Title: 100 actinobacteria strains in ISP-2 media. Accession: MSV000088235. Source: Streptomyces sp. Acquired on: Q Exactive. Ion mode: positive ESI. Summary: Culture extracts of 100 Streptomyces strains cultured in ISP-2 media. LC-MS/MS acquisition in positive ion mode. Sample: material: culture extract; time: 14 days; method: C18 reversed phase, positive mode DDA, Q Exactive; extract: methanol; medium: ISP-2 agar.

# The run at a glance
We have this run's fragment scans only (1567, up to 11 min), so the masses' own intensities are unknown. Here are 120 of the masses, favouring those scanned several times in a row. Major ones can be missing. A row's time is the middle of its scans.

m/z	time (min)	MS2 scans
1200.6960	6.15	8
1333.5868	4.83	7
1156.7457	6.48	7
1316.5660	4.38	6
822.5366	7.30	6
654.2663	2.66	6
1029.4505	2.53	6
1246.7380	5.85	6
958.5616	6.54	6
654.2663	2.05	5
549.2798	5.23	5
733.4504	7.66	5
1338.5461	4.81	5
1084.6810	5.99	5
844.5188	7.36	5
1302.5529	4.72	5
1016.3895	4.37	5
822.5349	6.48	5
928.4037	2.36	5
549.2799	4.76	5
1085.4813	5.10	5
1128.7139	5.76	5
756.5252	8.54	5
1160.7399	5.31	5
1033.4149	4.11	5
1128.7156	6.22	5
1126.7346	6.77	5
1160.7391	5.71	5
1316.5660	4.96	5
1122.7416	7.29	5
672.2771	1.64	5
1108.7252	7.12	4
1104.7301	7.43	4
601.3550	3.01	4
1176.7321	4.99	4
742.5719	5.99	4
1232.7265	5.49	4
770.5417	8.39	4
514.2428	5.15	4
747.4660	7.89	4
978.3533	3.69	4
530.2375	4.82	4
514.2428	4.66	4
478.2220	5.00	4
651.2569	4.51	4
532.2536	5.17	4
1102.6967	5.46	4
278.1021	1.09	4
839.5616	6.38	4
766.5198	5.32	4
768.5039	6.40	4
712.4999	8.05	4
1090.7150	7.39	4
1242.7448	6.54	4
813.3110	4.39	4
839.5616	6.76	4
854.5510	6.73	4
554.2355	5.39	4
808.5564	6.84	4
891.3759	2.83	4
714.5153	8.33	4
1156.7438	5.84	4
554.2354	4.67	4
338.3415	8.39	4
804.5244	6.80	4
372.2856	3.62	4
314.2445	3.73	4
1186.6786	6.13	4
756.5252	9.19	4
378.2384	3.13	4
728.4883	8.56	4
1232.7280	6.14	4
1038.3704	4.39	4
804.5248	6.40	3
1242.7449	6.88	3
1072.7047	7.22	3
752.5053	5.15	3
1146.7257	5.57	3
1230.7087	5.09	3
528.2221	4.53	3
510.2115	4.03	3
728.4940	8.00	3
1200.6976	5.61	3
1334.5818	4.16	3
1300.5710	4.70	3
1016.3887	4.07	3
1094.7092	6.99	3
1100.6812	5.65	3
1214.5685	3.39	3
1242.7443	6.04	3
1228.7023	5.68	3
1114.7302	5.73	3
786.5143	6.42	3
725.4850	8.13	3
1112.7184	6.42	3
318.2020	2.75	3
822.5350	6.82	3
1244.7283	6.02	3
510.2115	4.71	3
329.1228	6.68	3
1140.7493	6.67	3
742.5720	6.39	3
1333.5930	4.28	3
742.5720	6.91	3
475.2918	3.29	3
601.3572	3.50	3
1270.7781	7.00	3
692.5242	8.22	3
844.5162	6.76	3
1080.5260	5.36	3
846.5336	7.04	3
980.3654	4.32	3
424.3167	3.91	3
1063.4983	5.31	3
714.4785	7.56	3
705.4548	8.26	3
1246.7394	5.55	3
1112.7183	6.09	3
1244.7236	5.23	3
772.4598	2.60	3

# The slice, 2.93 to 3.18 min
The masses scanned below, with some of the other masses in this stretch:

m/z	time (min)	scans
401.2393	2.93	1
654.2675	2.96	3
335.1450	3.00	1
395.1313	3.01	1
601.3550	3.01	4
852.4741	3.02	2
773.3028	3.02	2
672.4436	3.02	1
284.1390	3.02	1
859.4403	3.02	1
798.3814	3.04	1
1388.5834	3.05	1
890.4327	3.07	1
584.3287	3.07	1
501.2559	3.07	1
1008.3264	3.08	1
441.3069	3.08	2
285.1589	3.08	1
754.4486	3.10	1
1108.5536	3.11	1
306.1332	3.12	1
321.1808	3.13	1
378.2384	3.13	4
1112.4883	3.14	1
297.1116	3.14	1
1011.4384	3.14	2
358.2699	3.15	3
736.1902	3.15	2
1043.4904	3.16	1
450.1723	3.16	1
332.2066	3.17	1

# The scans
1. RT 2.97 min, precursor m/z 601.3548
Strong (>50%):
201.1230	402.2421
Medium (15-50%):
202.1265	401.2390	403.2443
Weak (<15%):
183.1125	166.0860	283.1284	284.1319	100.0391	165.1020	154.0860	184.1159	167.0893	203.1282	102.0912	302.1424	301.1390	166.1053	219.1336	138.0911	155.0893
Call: C27H49N6O9+; most likely C27H48N6O9 as [M+H]+. No structure assigned. (p = 1.00).
Fragment ions:
- 100.0391: C4H6NO2+
- 102.0912: C5H12NO+
- 154.0860: C8H12NO2+
- 165.1020: C9H13N2O+
- 166.0860: C9H12NO2+
- 183.1125: C9H15N2O2+
- 201.1230: C9H17N2O3+
- 283.1284: C13H19N2O5+
- 301.1390: C13H21N2O6+
- 401.2390: C18H33N4O6+
Chance of each structure for C27H48N6O9 [M+H]+:
- deferrioxamine E, O=C1CCC(O)=NCCCCCN(O)C(=O)CCC(O)=NCCCCCN(O)C(=O)CCC(O)=NCCCCCN1O (23%)
- other (77%)

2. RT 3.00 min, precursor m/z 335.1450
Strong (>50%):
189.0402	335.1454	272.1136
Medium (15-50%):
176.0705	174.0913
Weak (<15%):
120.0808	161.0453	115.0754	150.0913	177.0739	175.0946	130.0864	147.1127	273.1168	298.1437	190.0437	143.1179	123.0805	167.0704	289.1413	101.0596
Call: Tentatively Lipoyllysine, NC(CCCCNC(=O)CCCCC1CCSS1)C(=O)O (C14H26N2O3S2, [M+H]+). (p = 0.68).
Fragment ions:
- 115.0754: C6H11O2+
- 120.0808: C8H10N+
- 130.0864: C6H12NO2+
- 147.1127: C6H15N2O2+ loss of C8H12OS2
- 150.0913: C9H12NO+
- 161.0453: C7H13S2+ loss of C7H14N2O3
- 174.0913: C11H12NO+
- 176.0705: C10H10NO2+
- 189.0402: C8H13OS2+ loss of C6H14N2O2
- 272.1136: C13H22NOS2+ loss of CH5NO2
- 335.1454: C14H27N2O3S2+ precursor
Chance of each structure for C14H26N2O3S2 [M+H]+:
- Lipoyllysine, NC(CCCCNC(=O)CCCCC1CCSS1)C(=O)O (68%)
- other (32%)

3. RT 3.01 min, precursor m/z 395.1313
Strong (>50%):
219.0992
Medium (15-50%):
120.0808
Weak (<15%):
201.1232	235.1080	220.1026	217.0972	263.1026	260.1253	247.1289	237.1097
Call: Precursor loses C6H8O6 to 219.0992. Low-mass fragments fit 120.0808 C8H10N+. Commonly read as 120.0808 (phenylalanine immonium), though other structures fit.

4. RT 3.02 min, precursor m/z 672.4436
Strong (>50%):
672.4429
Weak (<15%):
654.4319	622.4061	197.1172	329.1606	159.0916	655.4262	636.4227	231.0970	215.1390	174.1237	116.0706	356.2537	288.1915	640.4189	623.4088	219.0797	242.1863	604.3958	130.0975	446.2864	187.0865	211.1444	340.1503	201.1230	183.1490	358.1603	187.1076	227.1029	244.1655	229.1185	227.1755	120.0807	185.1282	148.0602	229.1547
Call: Best ion formula, uncertain: C35H58N7O6+. (p = 0.83).
Fragment ions:
- 116.0706: C5H10NO2+
- 120.0807: C8H10N+
- 130.0975: C5H12N3O+
- 148.0602: C5H10NO4+
- 159.0916: C10H11N2+
- 174.1237: C7H16N3O2+
- 183.1490: C10H19N2O+
- 185.1282: C9H17N2O2+
- 187.0865: C11H11N2O+
- 187.1076: C8H15N2O3+
- 197.1172: C11H17O3+
- 201.1230: C9H17N2O3+
- 211.1444: C11H19N2O2+
- 215.1390: C10H19N2O3+
- 219.0797: C16H11O+
- 227.1755: C12H23N2O2+
- 229.1547: C11H21N2O3+
- 231.0970: C9H15N2O5+
- 242.1863: C12H24N3O2+
- 244.1655: C11H22N3O3+
- 288.1915: C13H26N3O4+
- 329.1606: C17H21N4O3+
- 356.2537: C18H34N3O4+
- 446.2864: C22H36N7O3+
- 604.3958: C34H50N7O3+
- 622.4061: C34H52N7O4+
- 636.4227: C35H54N7O4+ loss of 2 H2O
- 640.4189: C34H54N7O5+ loss of CH4O
- 654.4319: C35H56N7O5+ loss of H2O
- 672.4429: C35H58N7O6+ precursor

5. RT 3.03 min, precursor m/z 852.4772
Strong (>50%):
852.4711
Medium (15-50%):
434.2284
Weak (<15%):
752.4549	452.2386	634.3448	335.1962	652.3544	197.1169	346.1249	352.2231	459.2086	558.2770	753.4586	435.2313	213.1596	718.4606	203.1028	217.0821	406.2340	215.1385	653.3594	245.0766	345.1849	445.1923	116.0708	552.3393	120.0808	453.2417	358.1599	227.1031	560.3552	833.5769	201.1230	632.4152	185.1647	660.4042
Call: Low-mass fragments fit 120.0808 C8H10N+, 116.0708 C5H10NO2+.

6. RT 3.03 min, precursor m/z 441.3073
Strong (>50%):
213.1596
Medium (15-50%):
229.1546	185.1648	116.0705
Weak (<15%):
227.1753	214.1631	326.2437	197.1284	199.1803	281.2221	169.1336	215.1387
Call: C22H41N4O5+; most likely C22H40N4O5 as [M+H]+. No structure assigned. (p = 0.98).
Fragment ions:
- 116.0705: C5H10NO2+
- 185.1648: C10H21N2O+
- 197.1284: C10H17N2O2+
- 199.1803: C11H23N2O+
- 213.1596: C11H21N2O2+
- 227.1753: C12H23N2O2+
- 229.1546: C11H21N2O3+
- 281.2221: C16H29N2O2+ loss of C6H12N2O3
- 326.2437: C17H32N3O3+ loss of C5H9NO2

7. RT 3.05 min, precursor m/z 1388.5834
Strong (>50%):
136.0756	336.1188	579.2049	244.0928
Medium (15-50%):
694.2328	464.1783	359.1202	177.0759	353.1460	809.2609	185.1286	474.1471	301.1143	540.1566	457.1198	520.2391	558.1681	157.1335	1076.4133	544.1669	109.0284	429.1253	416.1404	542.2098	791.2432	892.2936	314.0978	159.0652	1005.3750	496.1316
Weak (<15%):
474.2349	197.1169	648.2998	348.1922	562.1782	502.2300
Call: Low-mass fragments fit 159.0652 C7H11O4+, 157.1335 C8H17N2O+, 136.0756 C8H10NO+, 109.0284 C6H5O2+. Commonly read as 136.0756 (tyrosine immonium), though other structures fit.

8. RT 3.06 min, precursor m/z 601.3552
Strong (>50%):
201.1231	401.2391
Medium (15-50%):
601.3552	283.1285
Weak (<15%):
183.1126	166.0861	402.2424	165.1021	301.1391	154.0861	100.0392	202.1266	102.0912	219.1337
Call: [M+H]+ of deferrioxamine E (C27H48N6O9); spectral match. O=C1CCC(=O)N(O)CCCCCNC(=O)CCC(=O)N(O)CCCCCNC(=O)CCC(=O)N(O)CCCCCN1 A positional isomer or stereoisomer could give the same spectrum.
Fragment ions:
- 100.0392: C4H6NO2+
- 102.0912: C5H12NO+
- 154.0861: C8H12NO2+
- 165.1021: C9H13N2O+
- 166.0861: C9H12NO2+
- 183.1126: C9H15N2O2+
- 201.1231: C9H17N2O3+
- 219.1337: C9H19N2O4+
- 283.1285: C13H19N2O5+
- 301.1391: C13H21N2O6+
- 401.2391: C18H33N4O6+
- 601.3552: C27H49N6O9+ precursor

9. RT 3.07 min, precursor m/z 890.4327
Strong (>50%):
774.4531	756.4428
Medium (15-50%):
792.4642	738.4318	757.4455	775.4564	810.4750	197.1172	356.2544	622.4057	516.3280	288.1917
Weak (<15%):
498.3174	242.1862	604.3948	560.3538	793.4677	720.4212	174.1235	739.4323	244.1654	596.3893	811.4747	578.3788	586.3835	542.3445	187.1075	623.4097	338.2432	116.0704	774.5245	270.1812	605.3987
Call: Precursor loses SO3 to 810.4750. Low-mass fragments fit 174.1235 C7H16N3O2+.

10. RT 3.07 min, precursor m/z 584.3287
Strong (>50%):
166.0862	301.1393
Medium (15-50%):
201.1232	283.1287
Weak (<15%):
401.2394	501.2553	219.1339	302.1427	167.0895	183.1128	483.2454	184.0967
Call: Composition C27H46N5O9+; not identified further. (p = 0.97).
Fragment ions:
- 166.0862: C9H12NO2+
- 183.1128: C9H15N2O2+
- 201.1232: C9H17N2O3+
- 219.1339: C9H19N2O4+
- 283.1287: C13H19N2O5+
- 301.1393: C13H21N2O6+
- 401.2394: C18H33N4O6+ loss of C9H13NO3
- 501.2553: C22H37N4O9+ loss of C5H9N

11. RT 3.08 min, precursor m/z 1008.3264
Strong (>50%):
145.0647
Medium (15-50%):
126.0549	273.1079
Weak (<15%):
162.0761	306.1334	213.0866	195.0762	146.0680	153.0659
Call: Low-mass fragments fit 162.0761 C6H12NO4+, 126.0549 C6H8NO2+.

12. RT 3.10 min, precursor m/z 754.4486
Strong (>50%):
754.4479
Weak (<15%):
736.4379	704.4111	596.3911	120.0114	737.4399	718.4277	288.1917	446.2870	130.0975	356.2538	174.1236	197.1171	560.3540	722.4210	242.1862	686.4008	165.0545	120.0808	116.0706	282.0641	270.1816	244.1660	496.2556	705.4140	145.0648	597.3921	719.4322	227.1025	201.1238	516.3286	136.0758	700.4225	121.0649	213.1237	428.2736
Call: Best ion formula, uncertain: C41H65NNaO10+. (p = 0.51).
Fragment ions:
- 116.0706: C5H10NO2+
- 120.0808: C8H10N+
- 121.0649: C8H9O+
- 136.0758: C8H10NO+
- 145.0648: C10H9O+
- 165.0545: C9H9O3+
- 197.1171: C11H17O3+
- 446.2870: C24H41NNaO5+
- 516.3286: C28H47NNaO6+
- 560.3540: C30H51NNaO7+ loss of C11H14O3
- 596.3911: C34H55NNaO6+ loss of C7H10O4
- 722.4210: C40H61NNaO9+ loss of CH4O
- 736.4379: C41H63NNaO9+ loss of H2O
- 754.4479: C41H65NNaO10+ precursor

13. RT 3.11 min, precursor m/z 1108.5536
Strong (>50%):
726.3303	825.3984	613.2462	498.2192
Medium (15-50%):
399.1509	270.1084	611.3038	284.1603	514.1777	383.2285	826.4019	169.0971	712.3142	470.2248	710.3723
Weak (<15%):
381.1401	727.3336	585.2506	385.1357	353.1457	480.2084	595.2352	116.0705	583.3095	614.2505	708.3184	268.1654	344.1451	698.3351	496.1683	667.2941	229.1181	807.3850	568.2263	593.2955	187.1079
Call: Low-mass fragments fit 169.0971 C8H13N2O2+, 116.0705 C5H10NO2+.

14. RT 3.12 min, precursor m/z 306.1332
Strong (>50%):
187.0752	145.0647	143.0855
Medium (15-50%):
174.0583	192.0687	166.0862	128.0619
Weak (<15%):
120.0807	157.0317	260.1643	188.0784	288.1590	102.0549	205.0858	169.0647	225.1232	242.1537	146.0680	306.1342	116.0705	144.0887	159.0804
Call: C16H20NO5+; most likely C16H19NO5 as [M+H]+. No structure assigned. (p = 0.72).
Fragment ions:
- 102.0549: C4H8NO2+
- 120.0807: C8H10N+ loss of C8H10O5
- 128.0619: C10H8+•
- 143.0855: C11H11+ loss of C5H9NO5
- 145.0647: C10H9O+ loss of C6H11NO4
- 166.0862: C9H12NO2+ loss of C7H8O3
- 169.0647: C12H9O+ loss of C4H11NO4
- 187.0752: C12H11O2+ loss of C4H9NO3
- 205.0858: C12H13O3+ loss of C4H7NO2
- 306.1342: C16H20NO5+ precursor

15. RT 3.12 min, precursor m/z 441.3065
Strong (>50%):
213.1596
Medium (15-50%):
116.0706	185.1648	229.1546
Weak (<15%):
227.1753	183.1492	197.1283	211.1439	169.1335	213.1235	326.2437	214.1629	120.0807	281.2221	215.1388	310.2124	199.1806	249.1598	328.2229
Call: C22H41N4O5+; most likely C22H40N4O5 as [M+H]+. No structure assigned. (p = 0.98).
Fragment ions:
- 116.0706: C5H10NO2+
- 120.0807: C8H10N+
- 169.1335: C9H17N2O+
- 183.1492: C10H19N2O+
- 185.1648: C10H21N2O+
- 197.1283: C10H17N2O2+
- 211.1439: C11H19N2O2+
- 213.1235: C10H17N2O3+
- 213.1596: C11H21N2O2+
- 227.1753: C12H23N2O2+
- 229.1546: C11H21N2O3+
- 281.2221: C16H29N2O2+ loss of C6H12N2O3
- 326.2437: C17H32N3O3+ loss of C5H9NO2

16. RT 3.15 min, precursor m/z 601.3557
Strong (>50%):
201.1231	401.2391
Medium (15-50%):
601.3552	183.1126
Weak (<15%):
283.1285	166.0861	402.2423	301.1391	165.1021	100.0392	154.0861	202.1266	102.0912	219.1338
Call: [M+H]+ of deferrioxamine E (C27H48N6O9); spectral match. O=C1CCC(=O)N(O)CCCCCNC(=O)CCC(=O)N(O)CCCCCNC(=O)CCC(=O)N(O)CCCCCN1.
Fragment ions:
- 100.0392: C4H6NO2+
- 102.0912: C5H12NO+
- 154.0861: C8H12NO2+
- 165.1021: C9H13N2O+
- 166.0861: C9H12NO2+
- 183.1126: C9H15N2O2+
- 201.1231: C9H17N2O3+
- 219.1338: C9H19N2O4+
- 283.1285: C13H19N2O5+
- 301.1391: C13H21N2O6+
- 401.2391: C18H33N4O6+
- 601.3552: C27H49N6O9+ precursor

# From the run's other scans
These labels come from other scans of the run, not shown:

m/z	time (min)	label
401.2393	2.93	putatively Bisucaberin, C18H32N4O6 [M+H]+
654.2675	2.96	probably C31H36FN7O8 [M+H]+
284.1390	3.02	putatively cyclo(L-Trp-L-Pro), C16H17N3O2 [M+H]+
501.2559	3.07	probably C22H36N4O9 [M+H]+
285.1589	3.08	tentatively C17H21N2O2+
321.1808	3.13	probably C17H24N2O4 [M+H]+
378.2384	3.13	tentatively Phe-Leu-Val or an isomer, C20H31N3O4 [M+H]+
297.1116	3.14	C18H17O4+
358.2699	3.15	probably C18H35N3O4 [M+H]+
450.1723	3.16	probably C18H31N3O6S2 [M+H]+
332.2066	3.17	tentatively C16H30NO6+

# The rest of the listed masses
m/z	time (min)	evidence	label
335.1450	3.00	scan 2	tentatively Lipoyllysine, C14H26N2O3S2 [M+H]+
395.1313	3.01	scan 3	unassigned
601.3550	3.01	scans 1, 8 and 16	putatively deferrioxamine E, C27H48N6O9 [M+H]+
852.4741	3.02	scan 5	unassigned
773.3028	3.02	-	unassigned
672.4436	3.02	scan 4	tentatively C35H58N7O6+
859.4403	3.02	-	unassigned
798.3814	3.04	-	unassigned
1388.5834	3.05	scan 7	unassigned
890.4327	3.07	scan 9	unassigned
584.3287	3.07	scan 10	C27H46N5O9+
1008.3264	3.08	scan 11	unassigned
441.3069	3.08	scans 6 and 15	probably C22H40N4O5 [M+H]+
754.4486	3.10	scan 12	tentatively C41H65NNaO10+
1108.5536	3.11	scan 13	unassigned
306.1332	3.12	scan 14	probably C16H19NO5 [M+H]+
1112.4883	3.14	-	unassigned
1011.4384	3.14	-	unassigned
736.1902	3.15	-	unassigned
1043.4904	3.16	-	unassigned